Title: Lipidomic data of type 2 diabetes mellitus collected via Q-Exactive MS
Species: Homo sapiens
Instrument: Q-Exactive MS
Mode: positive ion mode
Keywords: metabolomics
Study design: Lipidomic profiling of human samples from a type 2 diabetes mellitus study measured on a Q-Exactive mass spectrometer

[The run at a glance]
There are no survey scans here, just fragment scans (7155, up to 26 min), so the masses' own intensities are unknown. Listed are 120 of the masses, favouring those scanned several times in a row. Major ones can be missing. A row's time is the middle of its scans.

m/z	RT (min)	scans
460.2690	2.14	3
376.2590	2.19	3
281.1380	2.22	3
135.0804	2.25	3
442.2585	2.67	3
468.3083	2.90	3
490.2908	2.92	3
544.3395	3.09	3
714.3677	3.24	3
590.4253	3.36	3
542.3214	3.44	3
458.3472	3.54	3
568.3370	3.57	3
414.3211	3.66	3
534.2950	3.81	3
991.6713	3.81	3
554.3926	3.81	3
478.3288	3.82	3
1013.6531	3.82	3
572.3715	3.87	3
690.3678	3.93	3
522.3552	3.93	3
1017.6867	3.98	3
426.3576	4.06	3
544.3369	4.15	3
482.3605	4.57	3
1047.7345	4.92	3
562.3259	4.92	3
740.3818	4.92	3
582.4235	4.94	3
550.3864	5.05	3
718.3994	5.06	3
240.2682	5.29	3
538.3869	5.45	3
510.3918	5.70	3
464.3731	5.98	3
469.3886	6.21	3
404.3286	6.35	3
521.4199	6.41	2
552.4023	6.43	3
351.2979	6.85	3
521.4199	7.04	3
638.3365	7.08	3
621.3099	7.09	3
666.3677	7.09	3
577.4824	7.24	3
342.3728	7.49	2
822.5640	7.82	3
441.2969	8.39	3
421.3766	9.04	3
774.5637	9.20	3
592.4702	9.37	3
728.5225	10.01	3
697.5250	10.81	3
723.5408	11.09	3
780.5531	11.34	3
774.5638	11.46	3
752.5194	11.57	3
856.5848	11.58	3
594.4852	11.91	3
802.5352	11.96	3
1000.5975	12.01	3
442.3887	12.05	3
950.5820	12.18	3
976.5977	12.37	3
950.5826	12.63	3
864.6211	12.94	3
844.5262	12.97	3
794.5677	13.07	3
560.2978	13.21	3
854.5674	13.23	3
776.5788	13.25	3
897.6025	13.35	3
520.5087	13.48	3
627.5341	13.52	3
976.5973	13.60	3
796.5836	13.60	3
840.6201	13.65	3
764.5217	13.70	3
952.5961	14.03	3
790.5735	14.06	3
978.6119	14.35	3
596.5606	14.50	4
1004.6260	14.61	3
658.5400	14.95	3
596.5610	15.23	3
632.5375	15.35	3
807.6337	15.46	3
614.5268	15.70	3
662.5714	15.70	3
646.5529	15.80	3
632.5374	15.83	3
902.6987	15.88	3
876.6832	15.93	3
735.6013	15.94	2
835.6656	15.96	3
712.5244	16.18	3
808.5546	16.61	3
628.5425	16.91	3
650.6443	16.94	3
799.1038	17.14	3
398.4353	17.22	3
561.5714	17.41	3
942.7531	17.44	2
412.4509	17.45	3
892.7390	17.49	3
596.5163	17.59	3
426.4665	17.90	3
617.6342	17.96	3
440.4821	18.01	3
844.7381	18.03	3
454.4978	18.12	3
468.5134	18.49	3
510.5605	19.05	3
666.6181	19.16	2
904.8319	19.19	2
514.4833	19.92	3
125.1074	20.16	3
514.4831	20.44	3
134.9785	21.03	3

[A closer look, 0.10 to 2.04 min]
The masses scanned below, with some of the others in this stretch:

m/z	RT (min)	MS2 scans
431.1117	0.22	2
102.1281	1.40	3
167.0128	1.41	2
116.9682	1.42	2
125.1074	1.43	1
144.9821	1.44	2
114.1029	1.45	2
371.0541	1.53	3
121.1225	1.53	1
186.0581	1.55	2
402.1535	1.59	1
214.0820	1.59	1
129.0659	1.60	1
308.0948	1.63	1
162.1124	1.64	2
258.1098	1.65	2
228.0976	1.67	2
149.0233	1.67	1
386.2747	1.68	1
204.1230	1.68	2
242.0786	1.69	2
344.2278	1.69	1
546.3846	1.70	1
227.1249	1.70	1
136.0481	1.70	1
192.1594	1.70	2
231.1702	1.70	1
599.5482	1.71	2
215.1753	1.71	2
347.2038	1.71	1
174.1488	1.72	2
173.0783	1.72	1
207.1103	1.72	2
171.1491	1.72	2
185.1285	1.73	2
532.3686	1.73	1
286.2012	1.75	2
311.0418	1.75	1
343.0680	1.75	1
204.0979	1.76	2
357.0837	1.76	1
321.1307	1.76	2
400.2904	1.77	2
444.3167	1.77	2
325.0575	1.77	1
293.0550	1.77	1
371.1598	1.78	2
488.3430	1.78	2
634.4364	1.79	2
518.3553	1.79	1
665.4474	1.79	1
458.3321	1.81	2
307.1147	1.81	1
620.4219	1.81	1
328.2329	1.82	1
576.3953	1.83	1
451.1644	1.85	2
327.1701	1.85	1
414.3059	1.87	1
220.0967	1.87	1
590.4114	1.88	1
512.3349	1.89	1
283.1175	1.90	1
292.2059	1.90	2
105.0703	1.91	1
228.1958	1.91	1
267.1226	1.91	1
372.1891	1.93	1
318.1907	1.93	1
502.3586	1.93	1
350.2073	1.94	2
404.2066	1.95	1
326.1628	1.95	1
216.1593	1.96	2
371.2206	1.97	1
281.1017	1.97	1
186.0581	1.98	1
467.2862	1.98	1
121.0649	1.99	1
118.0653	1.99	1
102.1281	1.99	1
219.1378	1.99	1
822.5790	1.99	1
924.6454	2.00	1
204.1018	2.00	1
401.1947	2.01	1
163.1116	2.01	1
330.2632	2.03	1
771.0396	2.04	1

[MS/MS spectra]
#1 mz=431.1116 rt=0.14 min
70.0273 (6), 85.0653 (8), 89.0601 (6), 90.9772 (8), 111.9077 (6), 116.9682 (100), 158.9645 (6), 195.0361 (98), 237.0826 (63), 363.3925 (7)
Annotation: By mass alone: 89.0601 C4H9O2+, 85.0653 C5H9O+.

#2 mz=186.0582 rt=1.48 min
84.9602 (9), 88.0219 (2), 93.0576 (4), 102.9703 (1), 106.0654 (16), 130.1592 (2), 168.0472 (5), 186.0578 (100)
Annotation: Tentative composition C8H12NO2S+.
Peak formulas, by exact mass: 186.0578 precursor; 106.0654 C7H8N+ (CH4O2S lost); 93.0576 C6H7N+•; 88.0219 C3H6NS+ (C5H6O2 lost)

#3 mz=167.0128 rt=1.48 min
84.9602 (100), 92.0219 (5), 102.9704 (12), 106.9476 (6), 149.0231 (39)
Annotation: Reads as inorganic or metal-containing ion.

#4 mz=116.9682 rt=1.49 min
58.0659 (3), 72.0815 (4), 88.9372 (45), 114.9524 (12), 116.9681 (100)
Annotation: Reads as inorganic or metal-containing ion.

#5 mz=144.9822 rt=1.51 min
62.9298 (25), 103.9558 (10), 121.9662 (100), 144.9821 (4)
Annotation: Reads as inorganic or metal-containing ion.

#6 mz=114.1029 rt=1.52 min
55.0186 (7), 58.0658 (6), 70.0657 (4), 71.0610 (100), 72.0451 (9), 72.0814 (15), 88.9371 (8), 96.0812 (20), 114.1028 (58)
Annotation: C5H12N3+; most likely C5H11N3 as [M+H]+. No structure assigned.
Peak formulas, by exact mass: 114.1028 precursor; 72.0814 C4H10N+ (CH2N2 lost); 71.0610 C3H7N2+ (C2H5N lost); 70.0657 C4H8N+ (CH4N2 lost); 58.0658 C3H8N+ (C2H4N2 lost)

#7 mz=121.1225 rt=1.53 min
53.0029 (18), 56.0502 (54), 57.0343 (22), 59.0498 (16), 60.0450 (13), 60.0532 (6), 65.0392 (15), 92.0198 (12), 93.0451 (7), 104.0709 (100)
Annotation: Unknown.

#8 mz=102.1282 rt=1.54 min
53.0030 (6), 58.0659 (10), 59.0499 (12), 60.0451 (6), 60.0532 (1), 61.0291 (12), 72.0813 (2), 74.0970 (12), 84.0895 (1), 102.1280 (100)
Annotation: Losses from the precursor: C2H4 to 74.0970. By mass alone: 74.0970 C4H12N+, 72.0813 C4H10N+.

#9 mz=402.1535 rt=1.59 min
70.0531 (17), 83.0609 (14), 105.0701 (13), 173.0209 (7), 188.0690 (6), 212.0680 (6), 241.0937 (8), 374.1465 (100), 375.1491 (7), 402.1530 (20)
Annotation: By mass alone: 105.0701 C8H9+, 83.0609 C4H7N2+.

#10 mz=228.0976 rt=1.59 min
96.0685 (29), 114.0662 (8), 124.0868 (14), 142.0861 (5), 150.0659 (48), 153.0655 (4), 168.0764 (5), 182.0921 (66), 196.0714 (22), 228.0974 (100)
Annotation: Likely COC(=O)NC(Cc1cncn1C)C(=O)O (C9H13N3O4, [M+H]+). Class: Carboxylic acids and derivatives.
Candidates for C9H13N3O4 [M+H]+, with the chance of each: COC(=O)NC(Cc1cncn1C)C(=O)O 0.75; something else 0.25
Peak formulas, by exact mass: 228.0974 precursor; 196.0714 C8H10N3O3+ (CH4O lost); 182.0921 C8H12N3O2+ (CH2O2 lost); 168.0764 C7H10N3O2+ (C2H4O2 lost); 153.0655 C7H9N2O2+ (C2H5NO2 lost); 150.0659 C7H8N3O+ (C2H6O3 lost); 142.0861 C7H12NO2+ (C2H2N2O2 lost); 124.0868 C6H10N3+ (C3H4O4 lost); 114.0662 C4H8N3O+ (C5H6O3 lost)

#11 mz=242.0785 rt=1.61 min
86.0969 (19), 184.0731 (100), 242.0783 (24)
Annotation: Tentative composition C7H17NO6P+. A better scan would help confirm this.
Candidates for C7H17NO6P [M+H]+, with the chance of each: C[N+](C)(C)CCOP(=O)(O)OCC(=O)O 0.24; something else 0.76
Peak formulas, by exact mass: 242.0783 precursor; 184.0731 C5H15NO4P+ (C2H2O2 lost); 86.0969 C5H12N+ (C2H5O6P lost)

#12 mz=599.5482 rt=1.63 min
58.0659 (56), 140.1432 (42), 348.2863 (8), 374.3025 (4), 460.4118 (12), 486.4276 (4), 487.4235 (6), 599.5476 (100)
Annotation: Tentative composition C35H67N8+.
Candidates for C35H66N8 [M+H]+, with the chance of each: CC(C)(C)CC(C)(C)Nc1nc2nc(n1)N(C1CC(C)(C)NC(C)(C)C1)CCCCCCN2C1CC(C)(C)NC(C)(C)C1 0.16; Cc1nc(NC2CCCCC2)nc(N(CCCCCCN(C)C2CC(C)(C)NC(C)(C)C2)C2CC(C)(C)NC(C)(C)C2)n1 0.10; something else 0.74
Peak formulas, by exact mass: 599.5476 precursor; 487.4235 C27H51N8+ (C8H16 lost); 486.4276 C28H52N7+ (C7H15N lost); 374.3025 C20H36N7+; 140.1432 C9H18N+; 58.0659 C3H8N+

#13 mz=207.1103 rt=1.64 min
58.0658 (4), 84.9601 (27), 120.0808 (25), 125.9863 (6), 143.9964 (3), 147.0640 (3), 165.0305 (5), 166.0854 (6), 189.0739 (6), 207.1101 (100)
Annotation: The ion is C9H16N2NaO2+. This ion alone may not settle the call.

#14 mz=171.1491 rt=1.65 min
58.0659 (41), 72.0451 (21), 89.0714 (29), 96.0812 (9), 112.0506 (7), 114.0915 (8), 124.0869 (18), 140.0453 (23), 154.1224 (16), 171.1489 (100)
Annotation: C9H19N2O+; most likely C9H18N2O as [M+H]+. No structure assigned.
Candidates for C9H18N2O [M+H]+, with the chance of each: 6-amino-N-cyclopropylhexanamide, NCCCCCC(=O)NC1CC1 0.11; something else 0.89
Peak formulas, by exact mass: 171.1489 precursor; 154.1224 C9H16NO+ (NH3 lost); 114.0915 C6H12NO+ (C3H7N lost); 96.0812 C6H10N+ (C3H9NO lost); 89.0714 C3H9N2O+ (C6H10 lost); 72.0451 C3H6NO+ (C6H13N lost); 58.0659 C3H8N+ (C6H11NO lost)

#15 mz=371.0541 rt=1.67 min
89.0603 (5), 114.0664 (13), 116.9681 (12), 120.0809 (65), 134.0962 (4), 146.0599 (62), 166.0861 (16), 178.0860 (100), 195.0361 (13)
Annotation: Reads as metal adduct ion. A better scan would help confirm this.

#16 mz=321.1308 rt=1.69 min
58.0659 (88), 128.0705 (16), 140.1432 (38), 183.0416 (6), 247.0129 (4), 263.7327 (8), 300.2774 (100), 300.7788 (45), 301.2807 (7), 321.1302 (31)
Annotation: Tentative composition C12H26KO7+. This ion alone may not settle the call. Much of the strong signal is not assigned to this ion.

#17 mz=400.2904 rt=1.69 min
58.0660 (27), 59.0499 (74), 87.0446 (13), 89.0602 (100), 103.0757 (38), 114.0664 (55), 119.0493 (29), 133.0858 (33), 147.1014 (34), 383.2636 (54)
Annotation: Tentative composition C18H42NO8+. Class: Organooxygen compounds.
Peak formulas, by exact mass: 147.1014 C7H15O3+; 133.0858 C6H13O3+; 119.0493 C8H7O+; 103.0757 C5H11O2+; 89.0602 C4H9O2+; 87.0446 C4H7O2+; 59.0499 C3H7O+

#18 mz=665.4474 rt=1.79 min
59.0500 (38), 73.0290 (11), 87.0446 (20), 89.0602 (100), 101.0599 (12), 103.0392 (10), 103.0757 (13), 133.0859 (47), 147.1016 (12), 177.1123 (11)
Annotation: By mass alone: 147.1016 C7H15O3+, 133.0859 C6H13O3+, 103.0757 C5H11O2+, 103.0392 C4H7O3+, 101.0599 C5H9O2+, 89.0602 C4H9O2+, 87.0446 C4H7O2+, 73.0290 C3H5O2+. Often a marker: 133.0859 (polyethylene glycol unit), 89.0602 (polyethylene glycol unit); isomers are possible.

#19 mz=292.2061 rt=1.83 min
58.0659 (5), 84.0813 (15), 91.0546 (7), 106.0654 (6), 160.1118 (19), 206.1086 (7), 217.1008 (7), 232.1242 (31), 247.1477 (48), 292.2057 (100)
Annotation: The ion is C21H26N+.

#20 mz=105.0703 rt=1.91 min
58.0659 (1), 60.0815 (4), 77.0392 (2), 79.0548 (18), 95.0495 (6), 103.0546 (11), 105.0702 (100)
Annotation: The ion is C8H9+.

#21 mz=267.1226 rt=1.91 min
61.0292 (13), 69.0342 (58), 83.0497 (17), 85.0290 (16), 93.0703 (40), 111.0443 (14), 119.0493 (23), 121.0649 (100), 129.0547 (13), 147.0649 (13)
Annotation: The ion is C14H19O5+.
Candidates for C14H20O6 [M+H-H2O]+, with the chance of each: Cc1ccc(C2OC(CO)C(O)C(C(O)CO)O2)cc1 0.06; Cc1ccc(C2OCC(O)C(C(O)C(O)CO)O2)cc1 0.06; something else 0.88
Peak formulas, by exact mass: 147.0649 C6H11O4+ (C8H8O lost); 129.0547 C6H9O3+ (C8H10O2 lost); 121.0649 C8H9O+ (C6H10O4 lost); 119.0493 C8H7O+ (C6H12O4 lost); 111.0443 C6H7O2+ (C8H12O3 lost); 93.0703 C7H9+ (C7H10O5 lost); 85.0290 C4H5O2+ (C10H14O3 lost); 83.0497 C5H7O+ (C9H12O4 lost); 69.0342 C4H5O+ (C10H14O4 lost); 61.0292 C2H5O2+

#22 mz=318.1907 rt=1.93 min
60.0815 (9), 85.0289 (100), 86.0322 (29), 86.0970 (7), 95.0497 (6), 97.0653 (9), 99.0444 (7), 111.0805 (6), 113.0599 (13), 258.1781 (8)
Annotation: Lipid: CAR 8:1;O2 (C15H27NO6, [M+H]+).
Peak formulas, by exact mass: 113.0599 C6H9O2+; 111.0805 C7H11O+; 99.0444 C5H7O2+; 97.0653 C6H9O+; 95.0497 C6H7O+; 86.0970 C5H12N+; 85.0289 C4H5O2+; 60.0815 C3H10N+

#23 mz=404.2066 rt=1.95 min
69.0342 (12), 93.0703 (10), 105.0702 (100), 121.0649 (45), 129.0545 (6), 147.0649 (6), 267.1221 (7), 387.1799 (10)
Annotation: C22H30NO6+; most likely C22H26O6 as [M+NH4]+. No structure assigned.
Candidates for C22H26O6 [M+NH4]+, with the chance of each: Cc1ccc(C2OC3COC(c4ccc(C)cc4)OC3C(C(O)CO)O2)cc1 0.47; Cc1ccc(C2OCC(C(O)C(O)C3COC(c4ccc(C)cc4)O3)O2)cc1 0.09; Cc1ccccc1C1OC2COC(c3ccccc3C)OC2C(C(O)CO)O1 0.04; Cc1ccc(C2OCC(C3OC(c4ccc(C)cc4)OC3C(O)CO)O2)cc1 0.03; something else 0.37
Peak formulas, by exact mass: 147.0649 C6H11O4+; 129.0545 C6H9O3+; 121.0649 C8H9O+; 105.0702 C8H9+; 93.0703 C7H9+; 69.0342 C4H5O+

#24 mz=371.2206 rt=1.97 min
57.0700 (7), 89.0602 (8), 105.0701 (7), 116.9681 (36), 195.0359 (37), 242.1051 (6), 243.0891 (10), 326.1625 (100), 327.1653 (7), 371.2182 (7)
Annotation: By mass alone: 105.0701 C8H9+, 89.0602 C4H9O2+, 57.0700 C4H9+.

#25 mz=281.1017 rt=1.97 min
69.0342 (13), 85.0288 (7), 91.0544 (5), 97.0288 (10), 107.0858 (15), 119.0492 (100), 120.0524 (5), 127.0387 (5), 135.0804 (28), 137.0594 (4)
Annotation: The ion is C14H17O6+.
Peak formulas, by exact mass: 137.0594 C8H9O2+ (C6H8O4 lost); 135.0804 C9H11O+ (C5H6O5 lost); 127.0387 C6H7O3+ (C8H10O3 lost); 119.0492 C8H7O+ (C6H10O5 lost); 107.0858 C8H11+ (C6H6O6 lost); 97.0288 C5H5O2+ (C9H12O4 lost); 91.0544 C7H7+ (C7H10O6 lost); 85.0288 C4H5O2+ (C10H12O4 lost); 69.0342 C4H5O+

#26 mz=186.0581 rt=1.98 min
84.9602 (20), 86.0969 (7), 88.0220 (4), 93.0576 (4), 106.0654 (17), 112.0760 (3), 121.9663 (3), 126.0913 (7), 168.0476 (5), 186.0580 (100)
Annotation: Tentative composition C8H12NO2S+.
Peak formulas, by exact mass: 186.0580 precursor; 168.0476 C8H10NOS+ (H2O lost); 126.0913 C7H12NO+ (COS lost); 112.0760 C6H10NO+ (C2H2OS lost); 106.0654 C7H8N+ (CH4O2S lost); 93.0576 C6H7N+•; 88.0220 C3H6NS+ (C5H6O2 lost); 86.0969 C5H12N+ (C3O2S lost)

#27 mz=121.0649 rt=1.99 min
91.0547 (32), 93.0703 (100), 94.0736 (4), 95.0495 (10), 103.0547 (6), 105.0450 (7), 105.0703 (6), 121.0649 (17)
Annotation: The ion is C8H9O+. Class: Benzene and substituted derivatives.
Peak formulas, by exact mass: 121.0649 precursor; 103.0547 C8H7+ (H2O lost); 95.0495 C6H7O+ (C2H2 lost); 93.0703 C7H9+ (CO lost); 91.0547 C7H7+ (CH2O lost)

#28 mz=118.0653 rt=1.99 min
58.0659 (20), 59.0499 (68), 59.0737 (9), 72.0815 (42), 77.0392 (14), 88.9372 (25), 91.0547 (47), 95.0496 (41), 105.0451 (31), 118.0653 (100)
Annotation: Tentative composition C8H8N+. Possibly formed in the source.

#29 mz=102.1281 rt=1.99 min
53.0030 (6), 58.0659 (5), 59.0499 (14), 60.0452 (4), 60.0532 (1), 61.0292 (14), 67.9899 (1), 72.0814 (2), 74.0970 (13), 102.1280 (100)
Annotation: Tentative composition C6H16N+.

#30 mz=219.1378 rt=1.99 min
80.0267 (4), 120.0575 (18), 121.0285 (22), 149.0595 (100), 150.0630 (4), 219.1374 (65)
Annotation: The ion is C14H19O2+.
Peak formulas, by exact mass: 219.1374 precursor; 149.0595 C9H9O2+ (C5H10 lost); 121.0285 C7H5O2+ (C7H14 lost); 120.0575 C8H8O+•

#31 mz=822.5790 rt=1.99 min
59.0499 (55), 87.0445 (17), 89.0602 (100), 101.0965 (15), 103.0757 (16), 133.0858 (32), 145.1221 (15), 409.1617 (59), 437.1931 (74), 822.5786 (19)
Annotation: By mass alone: 133.0858 C6H13O3+, 103.0757 C5H11O2+, 101.0965 C6H13O+, 89.0602 C4H9O2+, 87.0445 C4H7O2+. Often a marker: 133.0858 (polyethylene glycol unit), 89.0602 (polyethylene glycol unit); isomers are possible.

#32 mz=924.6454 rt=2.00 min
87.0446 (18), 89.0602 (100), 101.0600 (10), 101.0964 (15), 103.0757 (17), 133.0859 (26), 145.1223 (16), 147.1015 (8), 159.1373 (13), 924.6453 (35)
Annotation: Tentative composition C44H94NO18+.
Peak formulas, by exact mass: 924.6453 precursor; 147.1015 C7H15O3+; 145.1223 C8H17O2+; 133.0859 C6H13O3+; 103.0757 C5H11O2+; 101.0964 C6H13O+; 101.0600 C5H9O2+; 89.0602 C4H9O2+; 87.0446 C4H7O2+

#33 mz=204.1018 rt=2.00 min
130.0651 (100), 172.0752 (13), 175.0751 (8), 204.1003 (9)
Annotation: C12H14NO2+; most likely C12H13NO2 as [M+H]+. No structure assigned. Class: Indoles and derivatives.
Peak formulas, by exact mass: 204.1003 precursor; 175.0751 C11H11O2+ (CH3N lost); 172.0752 C11H10NO+ (CH4O lost); 130.0651 C9H8N+ (C3H6O2 lost)

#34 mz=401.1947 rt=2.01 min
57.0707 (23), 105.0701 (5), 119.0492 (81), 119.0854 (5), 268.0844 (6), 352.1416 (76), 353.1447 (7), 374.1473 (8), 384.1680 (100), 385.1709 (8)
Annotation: Reads as metal adduct ion.

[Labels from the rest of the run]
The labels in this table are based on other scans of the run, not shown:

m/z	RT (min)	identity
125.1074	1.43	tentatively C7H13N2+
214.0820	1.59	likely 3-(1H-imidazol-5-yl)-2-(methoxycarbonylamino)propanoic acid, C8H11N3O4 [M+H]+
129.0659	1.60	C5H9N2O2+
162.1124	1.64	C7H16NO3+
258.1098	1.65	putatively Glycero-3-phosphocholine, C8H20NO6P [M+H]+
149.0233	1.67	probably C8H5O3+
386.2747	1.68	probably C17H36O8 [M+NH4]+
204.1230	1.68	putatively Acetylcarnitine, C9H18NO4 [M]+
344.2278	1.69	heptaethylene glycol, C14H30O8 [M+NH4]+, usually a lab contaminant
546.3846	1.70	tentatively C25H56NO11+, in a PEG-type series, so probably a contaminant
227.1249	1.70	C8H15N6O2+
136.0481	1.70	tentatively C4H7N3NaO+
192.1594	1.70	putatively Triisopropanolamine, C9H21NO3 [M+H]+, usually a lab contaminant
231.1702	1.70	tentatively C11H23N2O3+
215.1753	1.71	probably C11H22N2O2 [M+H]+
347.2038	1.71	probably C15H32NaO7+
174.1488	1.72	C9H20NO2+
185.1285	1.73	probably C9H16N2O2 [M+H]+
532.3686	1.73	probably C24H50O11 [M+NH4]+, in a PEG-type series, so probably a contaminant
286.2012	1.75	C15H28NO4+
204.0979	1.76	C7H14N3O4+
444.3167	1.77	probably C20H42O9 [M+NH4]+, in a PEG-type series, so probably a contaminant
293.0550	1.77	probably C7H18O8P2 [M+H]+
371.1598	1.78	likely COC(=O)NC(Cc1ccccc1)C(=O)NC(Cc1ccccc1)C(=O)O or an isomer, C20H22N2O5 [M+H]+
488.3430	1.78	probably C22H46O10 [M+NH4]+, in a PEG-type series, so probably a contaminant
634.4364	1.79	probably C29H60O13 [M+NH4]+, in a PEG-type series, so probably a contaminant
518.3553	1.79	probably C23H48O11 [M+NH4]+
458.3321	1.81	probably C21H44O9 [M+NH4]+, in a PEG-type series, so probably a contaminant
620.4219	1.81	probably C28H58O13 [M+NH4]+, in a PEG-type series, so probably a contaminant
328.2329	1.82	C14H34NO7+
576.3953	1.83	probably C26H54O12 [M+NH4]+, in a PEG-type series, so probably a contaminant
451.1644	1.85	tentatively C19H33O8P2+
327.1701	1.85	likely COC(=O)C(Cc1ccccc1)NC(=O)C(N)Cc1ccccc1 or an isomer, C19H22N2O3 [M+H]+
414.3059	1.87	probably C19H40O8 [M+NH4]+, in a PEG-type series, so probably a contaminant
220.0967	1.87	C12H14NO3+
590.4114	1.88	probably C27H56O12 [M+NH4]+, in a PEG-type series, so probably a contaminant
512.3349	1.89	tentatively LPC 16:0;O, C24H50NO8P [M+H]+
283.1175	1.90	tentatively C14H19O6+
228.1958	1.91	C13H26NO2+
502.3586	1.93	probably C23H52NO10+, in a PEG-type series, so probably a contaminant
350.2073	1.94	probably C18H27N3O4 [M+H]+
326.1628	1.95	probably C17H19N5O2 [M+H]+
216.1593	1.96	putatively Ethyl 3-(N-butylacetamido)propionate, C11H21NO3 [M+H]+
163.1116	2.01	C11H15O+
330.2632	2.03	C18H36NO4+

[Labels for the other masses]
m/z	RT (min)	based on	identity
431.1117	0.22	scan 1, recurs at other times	unknown (perhaps background, or a peak's tail)
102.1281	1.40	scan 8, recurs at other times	unknown (perhaps background, or a peak's tail)
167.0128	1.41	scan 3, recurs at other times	probably an inorganic or metal-containing ion (perhaps background, or a peak's tail)
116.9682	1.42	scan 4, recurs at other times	probably an inorganic or metal-containing ion (perhaps background, or a peak's tail)
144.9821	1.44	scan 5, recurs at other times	probably an inorganic or metal-containing ion (perhaps background, or a peak's tail)
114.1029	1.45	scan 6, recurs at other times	probably C5H11N3 [M+H]+ (perhaps background, or a peak's tail)
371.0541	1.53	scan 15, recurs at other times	probably a metal adduct ion (perhaps background, or a peak's tail)
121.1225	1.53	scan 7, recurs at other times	unknown (perhaps background, or a peak's tail)
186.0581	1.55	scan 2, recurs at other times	tentatively C8H12NO2S+ (perhaps background, or a peak's tail)
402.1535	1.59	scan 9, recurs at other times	unknown (perhaps background, or a peak's tail)
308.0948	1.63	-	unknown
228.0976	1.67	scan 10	likely COC(=O)NC(Cc1cncn1C)C(=O)O, C9H13N3O4 [M+H]+
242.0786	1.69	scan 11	tentatively C7H17NO6P+
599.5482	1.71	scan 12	tentatively C35H67N8+
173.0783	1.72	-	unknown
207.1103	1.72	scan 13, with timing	probably [M+Na]+ of the molecule that gives 185.1285 (C9H16N2O2)
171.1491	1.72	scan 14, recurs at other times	probably C9H18N2O [M+H]+ (perhaps background, or a peak's tail)
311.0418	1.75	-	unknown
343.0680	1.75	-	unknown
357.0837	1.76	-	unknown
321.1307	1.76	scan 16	tentatively C12H26KO7+ (the spectrum may be mixed)
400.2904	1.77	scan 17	tentatively C18H42NO8+, in a PEG-type series, so probably a contaminant
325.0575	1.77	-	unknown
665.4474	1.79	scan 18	unknown
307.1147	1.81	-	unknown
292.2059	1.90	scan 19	probably C21H26N+
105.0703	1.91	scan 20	probably C8H9+
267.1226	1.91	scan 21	C14H19O5+
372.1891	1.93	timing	probably [M+Na]+ of the molecule that gives 350.2073 (C18H27N3O4)
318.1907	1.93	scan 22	CAR 8:1;O2, C15H27NO6 [M+H]+
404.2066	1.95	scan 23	probably C22H26O6 [M+NH4]+
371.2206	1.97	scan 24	unknown
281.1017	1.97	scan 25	C14H17O6+
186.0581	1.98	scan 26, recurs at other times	tentatively C8H12NO2S+ (perhaps background, or a peak's tail)
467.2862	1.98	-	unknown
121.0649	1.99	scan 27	C8H9O+
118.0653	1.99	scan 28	tentatively C8H8N+
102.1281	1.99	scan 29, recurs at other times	tentatively C6H16N+ (perhaps background, or a peak's tail)
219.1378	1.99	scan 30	C14H19O2+
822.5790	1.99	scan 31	unknown
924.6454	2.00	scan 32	tentatively C44H94NO18+
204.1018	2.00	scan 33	probably C12H13NO2 [M+H]+
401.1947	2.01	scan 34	probably a metal adduct ion
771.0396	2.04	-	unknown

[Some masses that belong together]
- At 1.73 min, 2 masses probably come from one molecule, C9H16N2O2: 185.1285 [M+H]+ and 207.1103 [M+Na]+.
- At 1.94 min, 2 masses probably come from one molecule, C18H27N3O4: 350.2073 [M+H]+ and 372.1891 [M+Na]+.